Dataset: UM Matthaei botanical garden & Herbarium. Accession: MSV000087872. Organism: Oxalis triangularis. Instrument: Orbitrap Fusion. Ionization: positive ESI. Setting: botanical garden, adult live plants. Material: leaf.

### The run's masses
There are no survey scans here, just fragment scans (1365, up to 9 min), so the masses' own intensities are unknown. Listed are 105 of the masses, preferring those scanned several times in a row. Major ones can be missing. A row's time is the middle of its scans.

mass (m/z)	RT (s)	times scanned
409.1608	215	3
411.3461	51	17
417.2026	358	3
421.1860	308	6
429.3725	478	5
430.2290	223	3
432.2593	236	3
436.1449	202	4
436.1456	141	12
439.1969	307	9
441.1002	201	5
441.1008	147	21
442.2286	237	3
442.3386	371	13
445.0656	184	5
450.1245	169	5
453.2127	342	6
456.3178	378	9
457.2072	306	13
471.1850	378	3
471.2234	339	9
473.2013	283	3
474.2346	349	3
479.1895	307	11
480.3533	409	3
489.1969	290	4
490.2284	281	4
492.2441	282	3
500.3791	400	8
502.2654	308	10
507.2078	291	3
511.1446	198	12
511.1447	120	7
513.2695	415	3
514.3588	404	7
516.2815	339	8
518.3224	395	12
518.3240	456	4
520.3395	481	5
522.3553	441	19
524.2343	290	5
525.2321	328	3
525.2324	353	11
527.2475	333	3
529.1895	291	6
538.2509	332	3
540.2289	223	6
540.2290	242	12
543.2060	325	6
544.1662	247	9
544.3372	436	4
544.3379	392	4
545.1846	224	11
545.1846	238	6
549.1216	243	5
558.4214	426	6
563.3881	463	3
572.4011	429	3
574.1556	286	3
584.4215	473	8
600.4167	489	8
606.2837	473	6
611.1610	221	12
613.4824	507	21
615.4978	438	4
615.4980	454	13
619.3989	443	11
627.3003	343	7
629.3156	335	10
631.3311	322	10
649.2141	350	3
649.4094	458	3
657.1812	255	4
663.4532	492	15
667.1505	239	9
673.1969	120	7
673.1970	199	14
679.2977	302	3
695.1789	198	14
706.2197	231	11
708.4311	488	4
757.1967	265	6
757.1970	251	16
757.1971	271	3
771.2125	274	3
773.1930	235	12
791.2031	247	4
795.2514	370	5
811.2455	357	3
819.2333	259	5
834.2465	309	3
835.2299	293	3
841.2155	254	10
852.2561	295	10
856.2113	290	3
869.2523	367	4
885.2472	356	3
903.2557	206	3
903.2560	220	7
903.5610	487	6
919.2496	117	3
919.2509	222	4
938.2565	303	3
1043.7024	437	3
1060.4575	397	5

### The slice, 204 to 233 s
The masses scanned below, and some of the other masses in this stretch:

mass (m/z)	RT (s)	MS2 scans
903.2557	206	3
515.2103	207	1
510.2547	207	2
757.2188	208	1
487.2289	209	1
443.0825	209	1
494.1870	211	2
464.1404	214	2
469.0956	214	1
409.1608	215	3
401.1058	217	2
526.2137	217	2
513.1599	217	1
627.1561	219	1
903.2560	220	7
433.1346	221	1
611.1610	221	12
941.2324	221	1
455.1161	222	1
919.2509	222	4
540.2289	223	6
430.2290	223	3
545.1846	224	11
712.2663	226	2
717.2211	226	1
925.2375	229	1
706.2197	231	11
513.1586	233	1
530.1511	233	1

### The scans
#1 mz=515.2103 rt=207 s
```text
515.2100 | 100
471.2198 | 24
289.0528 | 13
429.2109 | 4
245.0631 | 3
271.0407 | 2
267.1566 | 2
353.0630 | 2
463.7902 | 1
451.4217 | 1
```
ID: Ion C22H36NaO12+, likely [M+Na]+ of C22H36O12; structure open.
Assigned peaks: 515.2100 precursor | 471.2198 C21H36NaO10+ (loss of CO2) | 429.2109 C19H34NaO9+ (loss of C3H2O3) | 289.0528 C9H14NaO9+ | 267.1566 C13H24NaO4+ | 245.0631 C8H14NaO7+

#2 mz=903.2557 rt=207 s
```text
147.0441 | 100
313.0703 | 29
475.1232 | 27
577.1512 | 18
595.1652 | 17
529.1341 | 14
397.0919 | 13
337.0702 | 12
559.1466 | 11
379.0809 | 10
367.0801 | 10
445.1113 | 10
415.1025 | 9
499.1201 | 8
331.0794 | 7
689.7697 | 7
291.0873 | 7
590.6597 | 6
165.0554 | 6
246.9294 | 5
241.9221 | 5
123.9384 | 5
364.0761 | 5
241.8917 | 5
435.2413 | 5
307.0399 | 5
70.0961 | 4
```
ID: Tentatively O=C(C=Cc1ccc(O)cc1)OCC1OC(OC2C(c3c(O)cc4oc(-c5ccc(OC6OC(CO)C(O)C(O)C6O)cc5)cc(=O)c4c3O)OC(CO)C(O)C2O)C(O)C(O)C1O or a related isomer (C42H46O22, [M+H]+). Class: Flavonoids.
Ranked candidates for C42H46O22 [M+H]+: O=C(C=Cc1ccc(O)cc1)OCC1OC(OC2C(c3c(O)cc4oc(-c5ccc(OC6OC(CO)C(O)C(O)C6O)cc5)cc(=O)c4c3O)OC(CO)C(O)C2O)C(O)C(O)C1O, p=26% | none of these, p=74%
Assigned peaks: 595.1652 C27H31O15+ | 559.1466 C27H27O13+ | 529.1341 C26H25O12+ | 475.1232 C23H23O11+ | 415.1025 C21H19O9+ | 397.0919 C21H17O8+ | 379.0809 C21H15O7+ | 337.0702 C19H13O6+ | 313.0703 C17H13O6+ | 291.0873 C15H15O6+ | 165.0554 C9H9O3+ | 147.0441 C9H7O2+

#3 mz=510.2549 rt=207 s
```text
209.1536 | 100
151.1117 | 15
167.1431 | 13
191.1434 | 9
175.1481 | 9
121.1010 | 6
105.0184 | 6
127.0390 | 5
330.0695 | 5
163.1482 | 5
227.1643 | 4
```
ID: Elutes with scan 1, and the two masses fit one molecule, C22H36O12, as [M+Na]+ there and [M+NH4]+ here. The ion is then C22H40NO12+.
Assigned peaks: 227.1643 C13H23O3+ | 209.1536 C13H21O2+ | 191.1434 C13H19O+ | 175.1481 C13H19+ | 167.1431 C11H19O+ | 163.1482 C12H19+ | 151.1117 C10H15O+ | 127.0390 C6H7O3+ | 121.1010 C9H13+ | 105.0184 C3H5O4+

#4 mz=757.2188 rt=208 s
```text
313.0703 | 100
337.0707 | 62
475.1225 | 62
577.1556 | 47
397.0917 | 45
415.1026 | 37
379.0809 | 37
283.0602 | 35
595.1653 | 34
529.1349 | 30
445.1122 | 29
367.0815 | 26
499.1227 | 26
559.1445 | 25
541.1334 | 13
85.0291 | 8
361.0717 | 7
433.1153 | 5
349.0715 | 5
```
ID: The ion is C33H41O20+. Class: Flavonoids.
Assigned peaks: 595.1653 C27H31O15+ | 577.1556 C27H29O14+ | 559.1445 C27H27O13+ | 529.1349 C26H25O12+ | 499.1227 C25H23O11+ | 445.1122 C22H21O10+ | 433.1153 C21H21O10+ | 415.1026 C21H19O9+ | 397.0917 C21H17O8+ | 379.0809 C21H15O7+ | 367.0815 C20H15O7+ | 361.0717 C21H13O6+ | 349.0715 C20H13O6+ | 337.0707 C19H13O6+ | 313.0703 C17H13O6+ | 283.0602 C16H11O5+ | 85.0291 C4H5O2+

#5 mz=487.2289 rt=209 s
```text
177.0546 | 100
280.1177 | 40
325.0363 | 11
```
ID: Ranked ion formulas (unconfirmed): C22H35N2O10+ 0.24. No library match.

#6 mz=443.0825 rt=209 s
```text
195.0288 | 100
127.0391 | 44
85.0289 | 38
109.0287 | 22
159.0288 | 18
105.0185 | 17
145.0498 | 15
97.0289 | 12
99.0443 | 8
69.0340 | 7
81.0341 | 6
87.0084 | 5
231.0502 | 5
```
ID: Tentatively O=C(O)CC(=O)OCC1OC(Oc2cc(O)c(O)c3oc(=O)ccc23)C(O)C(O)C1O or a related isomer (C18H18O13, [M+H]+).
Ranked candidates for C18H18O13 [M+H]+: O=C(O)CC(=O)OCC1OC(Oc2cc(O)c(O)c3oc(=O)ccc23)C(O)C(O)C1O, p=13% | O=C(O)CC(=O)OCC1OC(Oc2coc3cc(O)cc(O)c3c2=O)C(O)C(O)C1O (in silico), p=5% | none of these, p=82%
Assigned peaks: 231.0502 C9H11O7+ | 195.0288 C9H7O5+ | 159.0288 C6H7O5+ | 145.0498 C6H9O4+ | 127.0391 C6H7O3+ | 109.0287 C6H5O2+ | 105.0185 C3H5O4+ | 99.0443 C5H7O2+ | 97.0289 C5H5O2+ | 87.0084 C3H3O3+ | 85.0289 C4H5O2+ | 81.0341 C5H5O+ | 69.0340 C4H5O+

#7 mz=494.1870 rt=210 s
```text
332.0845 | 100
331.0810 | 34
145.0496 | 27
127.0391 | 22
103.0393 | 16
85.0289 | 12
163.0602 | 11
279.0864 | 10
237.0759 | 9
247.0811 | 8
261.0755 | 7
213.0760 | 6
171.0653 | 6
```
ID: The ion is C20H32NO13+.
Assigned peaks: 332.0845 C9H18NO12+ | 331.0810 C17H15O7+ | 261.0755 C14H13O5+ | 247.0811 C10H15O7+ | 237.0759 C12H13O5+ | 213.0760 C10H13O5+ | 171.0653 C8H11O4+ | 163.0602 C6H11O5+ | 145.0496 C6H9O4+ | 127.0391 C6H7O3+ | 103.0393 C4H7O3+ | 85.0289 C4H5O2+

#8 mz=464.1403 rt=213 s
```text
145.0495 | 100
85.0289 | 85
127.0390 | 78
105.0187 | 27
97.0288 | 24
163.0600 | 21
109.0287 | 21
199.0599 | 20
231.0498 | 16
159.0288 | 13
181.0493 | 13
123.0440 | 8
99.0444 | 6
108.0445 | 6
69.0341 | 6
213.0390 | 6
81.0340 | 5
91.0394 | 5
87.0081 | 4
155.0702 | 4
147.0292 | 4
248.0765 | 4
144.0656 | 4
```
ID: The ion is C18H26NO13+. Class: Tannins.
Assigned peaks: 248.0765 C9H14NO7+ | 231.0498 C9H11O7+ | 213.0390 C9H9O6+ | 199.0599 C9H11O5+ | 181.0493 C9H9O4+ | 163.0600 C6H11O5+ | 159.0288 C6H7O5+ | 155.0702 C8H11O3+ | 147.0292 C5H7O5+ | 145.0495 C6H9O4+ | 127.0390 C6H7O3+ | 123.0440 C7H7O2+ | 109.0287 C6H5O2+ | 105.0187 C3H5O4+ | 99.0444 C5H7O2+ | 97.0288 C5H5O2+ | 91.0394 C3H7O3+ | 87.0081 C3H3O3+ | 85.0289 C4H5O2+ | 81.0340 C5H5O+ | 69.0341 C4H5O+

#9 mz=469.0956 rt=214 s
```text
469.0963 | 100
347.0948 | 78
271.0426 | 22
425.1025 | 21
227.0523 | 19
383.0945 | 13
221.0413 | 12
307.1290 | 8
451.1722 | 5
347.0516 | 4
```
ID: Best ion formula, uncertain: C18H22NaO13+.

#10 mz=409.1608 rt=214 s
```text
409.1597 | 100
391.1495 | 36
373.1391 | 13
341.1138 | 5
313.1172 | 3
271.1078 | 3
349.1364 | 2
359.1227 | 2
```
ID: Formula only (level 4): C19H24N2O8, [M+H]+.
Assigned peaks: 409.1597 precursor | 391.1495 C19H23N2O7+ (loss of H2O) | 373.1391 C19H21N2O6+ (loss of 2 H2O) | 341.1138 C18H17N2O5+ | 271.1078 C15H15N2O3+

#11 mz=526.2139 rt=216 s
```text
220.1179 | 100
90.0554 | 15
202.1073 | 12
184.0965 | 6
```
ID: The ion is C21H36NO14+.
Assigned peaks: 220.1179 C9H18NO5+ | 202.1073 C9H16NO4+ | 184.0965 C9H14NO3+ | 90.0554 C3H8NO2+

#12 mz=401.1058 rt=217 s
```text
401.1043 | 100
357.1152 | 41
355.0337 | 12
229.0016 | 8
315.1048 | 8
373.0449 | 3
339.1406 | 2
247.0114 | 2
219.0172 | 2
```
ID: Best ion formula, uncertain: C15H22NaO11+.
Assigned peaks: 401.1043 precursor | 357.1152 C14H22NaO9+ (loss of CO2) | 315.1048 C12H20NaO8+ (loss of C3H2O3)

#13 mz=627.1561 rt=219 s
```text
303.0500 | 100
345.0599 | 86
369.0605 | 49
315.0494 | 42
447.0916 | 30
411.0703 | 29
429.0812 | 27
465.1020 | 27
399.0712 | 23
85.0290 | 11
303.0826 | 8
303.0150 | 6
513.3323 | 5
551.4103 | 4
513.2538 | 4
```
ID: Ion C27H31O17+, likely [M+H]+ of C27H30O17; structure open. Class: Flavonoids.
Assigned peaks: 465.1020 C21H21O12+ | 447.0916 C21H19O11+ | 429.0812 C21H17O10+ | 399.0712 C20H15O9+ | 369.0605 C19H13O8+ | 345.0599 C17H13O8+ | 315.0494 C16H11O7+ | 303.0500 C15H11O7+ | 85.0290 C4H5O2+

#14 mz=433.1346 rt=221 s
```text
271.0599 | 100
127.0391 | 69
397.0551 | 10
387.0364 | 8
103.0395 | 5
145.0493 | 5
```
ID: [M+H]+ of C18H24O12; probably Licoagroside B, Cc1occc(=O)c1OC1OC(COC(=O)CC(C)(O)CC(=O)O)C(O)C(O)C1O or a near isomer.
Ranked candidates for C18H24O12 [M+H]+: Licoagroside B, Cc1occc(=O)c1OC1OC(COC(=O)CC(C)(O)CC(=O)O)C(O)C(O)C1O, p=39% | none of these, p=61%
Assigned peaks: 271.0599 C15H11O5+ | 145.0493 C6H9O4+ | 127.0391 C6H7O3+ | 103.0395 C4H7O3+

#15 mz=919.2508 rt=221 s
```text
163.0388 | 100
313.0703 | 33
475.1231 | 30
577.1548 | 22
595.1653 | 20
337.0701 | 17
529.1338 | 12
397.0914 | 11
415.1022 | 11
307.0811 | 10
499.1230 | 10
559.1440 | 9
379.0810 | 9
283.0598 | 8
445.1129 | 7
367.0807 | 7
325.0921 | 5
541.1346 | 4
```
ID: The ion is C42H47O23+. Class: Flavonoids.
Assigned peaks: 595.1653 C27H31O15+ | 577.1548 C27H29O14+ | 559.1440 C27H27O13+ | 541.1346 C27H25O12+ | 529.1338 C26H25O12+ | 499.1230 C25H23O11+ | 475.1231 C23H23O11+ | 445.1129 C22H21O10+ | 415.1022 C21H19O9+ | 397.0914 C21H17O8+ | 379.0810 C21H15O7+ | 367.0807 C20H15O7+ | 337.0701 C19H13O6+ | 325.0921 C15H17O8+ | 313.0703 C17H13O6+ | 307.0811 C15H15O7+ | 283.0598 C16H11O5+ | 163.0388 C9H7O3+

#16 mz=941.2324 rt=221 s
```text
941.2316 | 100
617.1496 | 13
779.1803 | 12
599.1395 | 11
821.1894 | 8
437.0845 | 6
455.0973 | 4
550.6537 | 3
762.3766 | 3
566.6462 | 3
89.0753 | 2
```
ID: Ion C42H46NaO23+, likely [M+Na]+ of C42H46O23; structure open. Class: Flavonoids.
Assigned peaks: 941.2316 precursor | 821.1894 C38H38NaO19+ | 779.1803 C36H36NaO18+ | 437.0845 C21H18NaO9+

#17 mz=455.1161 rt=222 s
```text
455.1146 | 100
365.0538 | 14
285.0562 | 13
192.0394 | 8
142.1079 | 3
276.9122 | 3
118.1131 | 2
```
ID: Elutes with scan 14, and the two masses fit one molecule, C18H24O12, as [M+H]+ there and [M+Na]+ here. That would make the ion C18H24NaO12+.

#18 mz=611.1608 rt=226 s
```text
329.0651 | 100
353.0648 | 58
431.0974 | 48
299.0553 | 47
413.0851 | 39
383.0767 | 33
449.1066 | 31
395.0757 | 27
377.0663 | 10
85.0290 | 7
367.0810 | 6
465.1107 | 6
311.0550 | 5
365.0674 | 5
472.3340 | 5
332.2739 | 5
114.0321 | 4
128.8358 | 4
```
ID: The ion is C27H31O16+. Class: Flavonoids.
Assigned peaks: 431.0974 C21H19O10+ | 383.0767 C20H15O8+ | 367.0810 C20H15O7+ | 329.0651 C17H13O7+ | 311.0550 C17H11O6+ | 299.0553 C16H11O6+ | 85.0290 C4H5O2+

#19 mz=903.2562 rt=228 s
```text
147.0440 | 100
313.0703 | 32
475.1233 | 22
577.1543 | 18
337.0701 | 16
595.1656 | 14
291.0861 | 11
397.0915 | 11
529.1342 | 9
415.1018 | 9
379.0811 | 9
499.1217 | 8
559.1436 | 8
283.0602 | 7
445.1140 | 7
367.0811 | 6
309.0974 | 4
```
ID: Tentatively O=C(C=Cc1ccc(O)cc1)OCC1OC(OC2C(c3c(O)cc4oc(-c5ccc(OC6OC(CO)C(O)C(O)C6O)cc5)cc(=O)c4c3O)OC(CO)C(O)C2O)C(O)C(O)C1O or a related isomer (C42H46O22, [M+H]+). Class: Flavonoids.
Ranked candidates for C42H46O22 [M+H]+: O=C(C=Cc1ccc(O)cc1)OCC1OC(OC2C(c3c(O)cc4oc(-c5ccc(OC6OC(CO)C(O)C(O)C6O)cc5)cc(=O)c4c3O)OC(CO)C(O)C2O)C(O)C(O)C1O, p=27% | none of these, p=73%
Assigned peaks: 595.1656 C27H31O15+ | 577.1543 C27H29O14+ | 559.1436 C27H27O13+ | 529.1342 C26H25O12+ | 475.1233 C23H23O11+ | 445.1140 C22H21O10+ | 415.1018 C21H19O9+ | 397.0915 C21H17O8+ | 379.0811 C21H15O7+ | 367.0811 C20H15O7+ | 337.0701 C19H13O6+ | 313.0703 C17H13O6+ | 309.0974 C15H17O7+ | 291.0861 C15H15O6+ | 283.0602 C16H11O5+ | 147.0440 C9H7O2+

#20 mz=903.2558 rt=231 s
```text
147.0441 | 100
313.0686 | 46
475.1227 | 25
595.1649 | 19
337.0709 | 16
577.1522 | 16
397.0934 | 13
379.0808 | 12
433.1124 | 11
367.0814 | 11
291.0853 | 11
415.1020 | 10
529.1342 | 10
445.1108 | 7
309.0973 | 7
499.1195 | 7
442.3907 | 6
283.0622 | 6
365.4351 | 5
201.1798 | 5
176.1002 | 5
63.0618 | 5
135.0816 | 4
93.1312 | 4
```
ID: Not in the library, but it fragments like a known compound (COc1cc(-c2cc(=O)c3c(O)c(C4OC(CO)C(O)C(OC5OC(CO)C(O)C(O)C5OC5OC(CO)C(O)C(O)C5O)C4OC(=O)C=Cc4ccc(O)cc4)c(O)cc3o2)ccc1O) offset by -30.0106 = -CH2O. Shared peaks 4, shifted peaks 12. Formula C42H46O22, [M+H]+. The scaffold is a hypothesis.
Assigned peaks: 595.1649 C27H31O15+ | 529.1342 C26H25O12+ | 475.1227 C23H23O11+ | 433.1124 C21H21O10+ | 415.1020 C21H19O9+ | 397.0934 C21H17O8+ | 379.0808 C21H15O7+ | 367.0814 C20H15O7+ | 337.0709 C19H13O6+ | 309.0973 C15H17O7+ | 283.0622 C16H11O5+ | 147.0441 C9H7O2+

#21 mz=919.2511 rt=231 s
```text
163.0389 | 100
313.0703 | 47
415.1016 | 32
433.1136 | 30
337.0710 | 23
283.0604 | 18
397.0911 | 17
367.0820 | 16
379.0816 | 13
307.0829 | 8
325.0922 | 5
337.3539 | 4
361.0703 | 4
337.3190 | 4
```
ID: Comes out with scan 16, and together they fit one molecule, C42H46O23, as [M+Na]+ there and [M+H]+ here. The ion is then C42H47O23+.
Assigned peaks: 433.1136 C21H21O10+ | 415.1016 C21H19O9+ | 397.0911 C21H17O8+ | 379.0816 C21H15O7+ | 367.0820 C20H15O7+ | 361.0703 C21H13O6+ | 337.0710 C19H13O6+ | 325.0922 C15H17O8+ | 313.0703 C17H13O6+ | 307.0829 C15H15O7+ | 283.0604 C16H11O5+ | 163.0389 C9H7O3+

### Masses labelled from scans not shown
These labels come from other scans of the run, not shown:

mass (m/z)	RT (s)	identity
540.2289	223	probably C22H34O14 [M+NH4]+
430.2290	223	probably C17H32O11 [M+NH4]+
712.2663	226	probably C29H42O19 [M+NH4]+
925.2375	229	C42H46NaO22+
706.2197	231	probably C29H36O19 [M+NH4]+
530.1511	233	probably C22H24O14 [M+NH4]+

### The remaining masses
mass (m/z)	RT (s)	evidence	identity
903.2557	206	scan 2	tentatively O=C(C=Cc1ccc(O)cc1)OCC1OC(OC2C(c3c(O)cc4oc(-c5ccc(OC6OC(CO)C(O)C(O)C6O)cc5)cc(=O)c4c3O)OC(CO)C(O)C2O)C(O)C(O)C1O or an isomer, C42H46O22 [M+H]+
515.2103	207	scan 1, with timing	probably [M+Na]+ of the molecule that gives 510.2547 (C22H36O12)
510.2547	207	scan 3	probably C22H36O12 [M+NH4]+
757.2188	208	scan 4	C33H41O20+
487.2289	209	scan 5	unassigned
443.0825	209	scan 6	tentatively O=C(O)CC(=O)OCC1OC(Oc2cc(O)c(O)c3oc(=O)ccc23)C(O)C(O)C1O or an isomer, C18H18O13 [M+H]+
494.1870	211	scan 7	C20H32NO13+
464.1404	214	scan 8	C18H26NO13+
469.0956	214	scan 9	tentatively C18H22NaO13+
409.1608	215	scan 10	probably C19H24N2O8 [M+H]+
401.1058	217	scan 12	tentatively C15H22NaO11+
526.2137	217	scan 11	C21H36NO14+
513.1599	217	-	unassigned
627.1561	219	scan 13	probably C27H30O17 [M+H]+
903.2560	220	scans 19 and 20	tentatively O=C(C=Cc1ccc(O)cc1)OCC1OC(OC2C(c3c(O)cc4oc(-c5ccc(OC6OC(CO)C(O)C(O)C6O)cc5)cc(=O)c4c3O)OC(CO)C(O)C2O)C(O)C(O)C1O or an isomer, C42H46O22 [M+H]+
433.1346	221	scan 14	likely Licoagroside B or an isomer, C18H24O12 [M+H]+
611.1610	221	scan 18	C27H31O16+
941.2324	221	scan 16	probably C42H46O23 [M+Na]+
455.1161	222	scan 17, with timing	probably [M+Na]+ of the molecule that gives 433.1346 (likely Licoagroside B or an isomer)
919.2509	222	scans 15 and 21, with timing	probably [M+H]+ of the molecule that gives 941.2324 (C42H46O23)
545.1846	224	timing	probably [M+Na]+ of the molecule that gives 540.2289 (C22H34O14)
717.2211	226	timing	probably [M+Na]+ of the molecule that gives 712.2663 (C29H42O19)
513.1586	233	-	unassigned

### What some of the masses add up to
- At 207 s, 2 masses probably come from one molecule, C22H36O12: 510.2547 [M+NH4]+ and 515.2103 [M+Na]+.
- At 221 s, 2 masses probably come from one molecule, likely Licoagroside B or an isomer (C18H24O12): 433.1346 [M+H]+ and 455.1161 [M+Na]+.
- At 221 s, 2 masses probably come from one molecule, C42H46O23: 941.2324 [M+Na]+ and 919.2509 [M+H]+.
- At 223 s, 2 masses probably come from one molecule, C22H34O14: 540.2289 [M+NH4]+ and 545.1846 [M+Na]+.
- At 226 s, 2 masses probably come from one molecule, C29H42O19: 712.2663 [M+NH4]+ and 717.2211 [M+Na]+.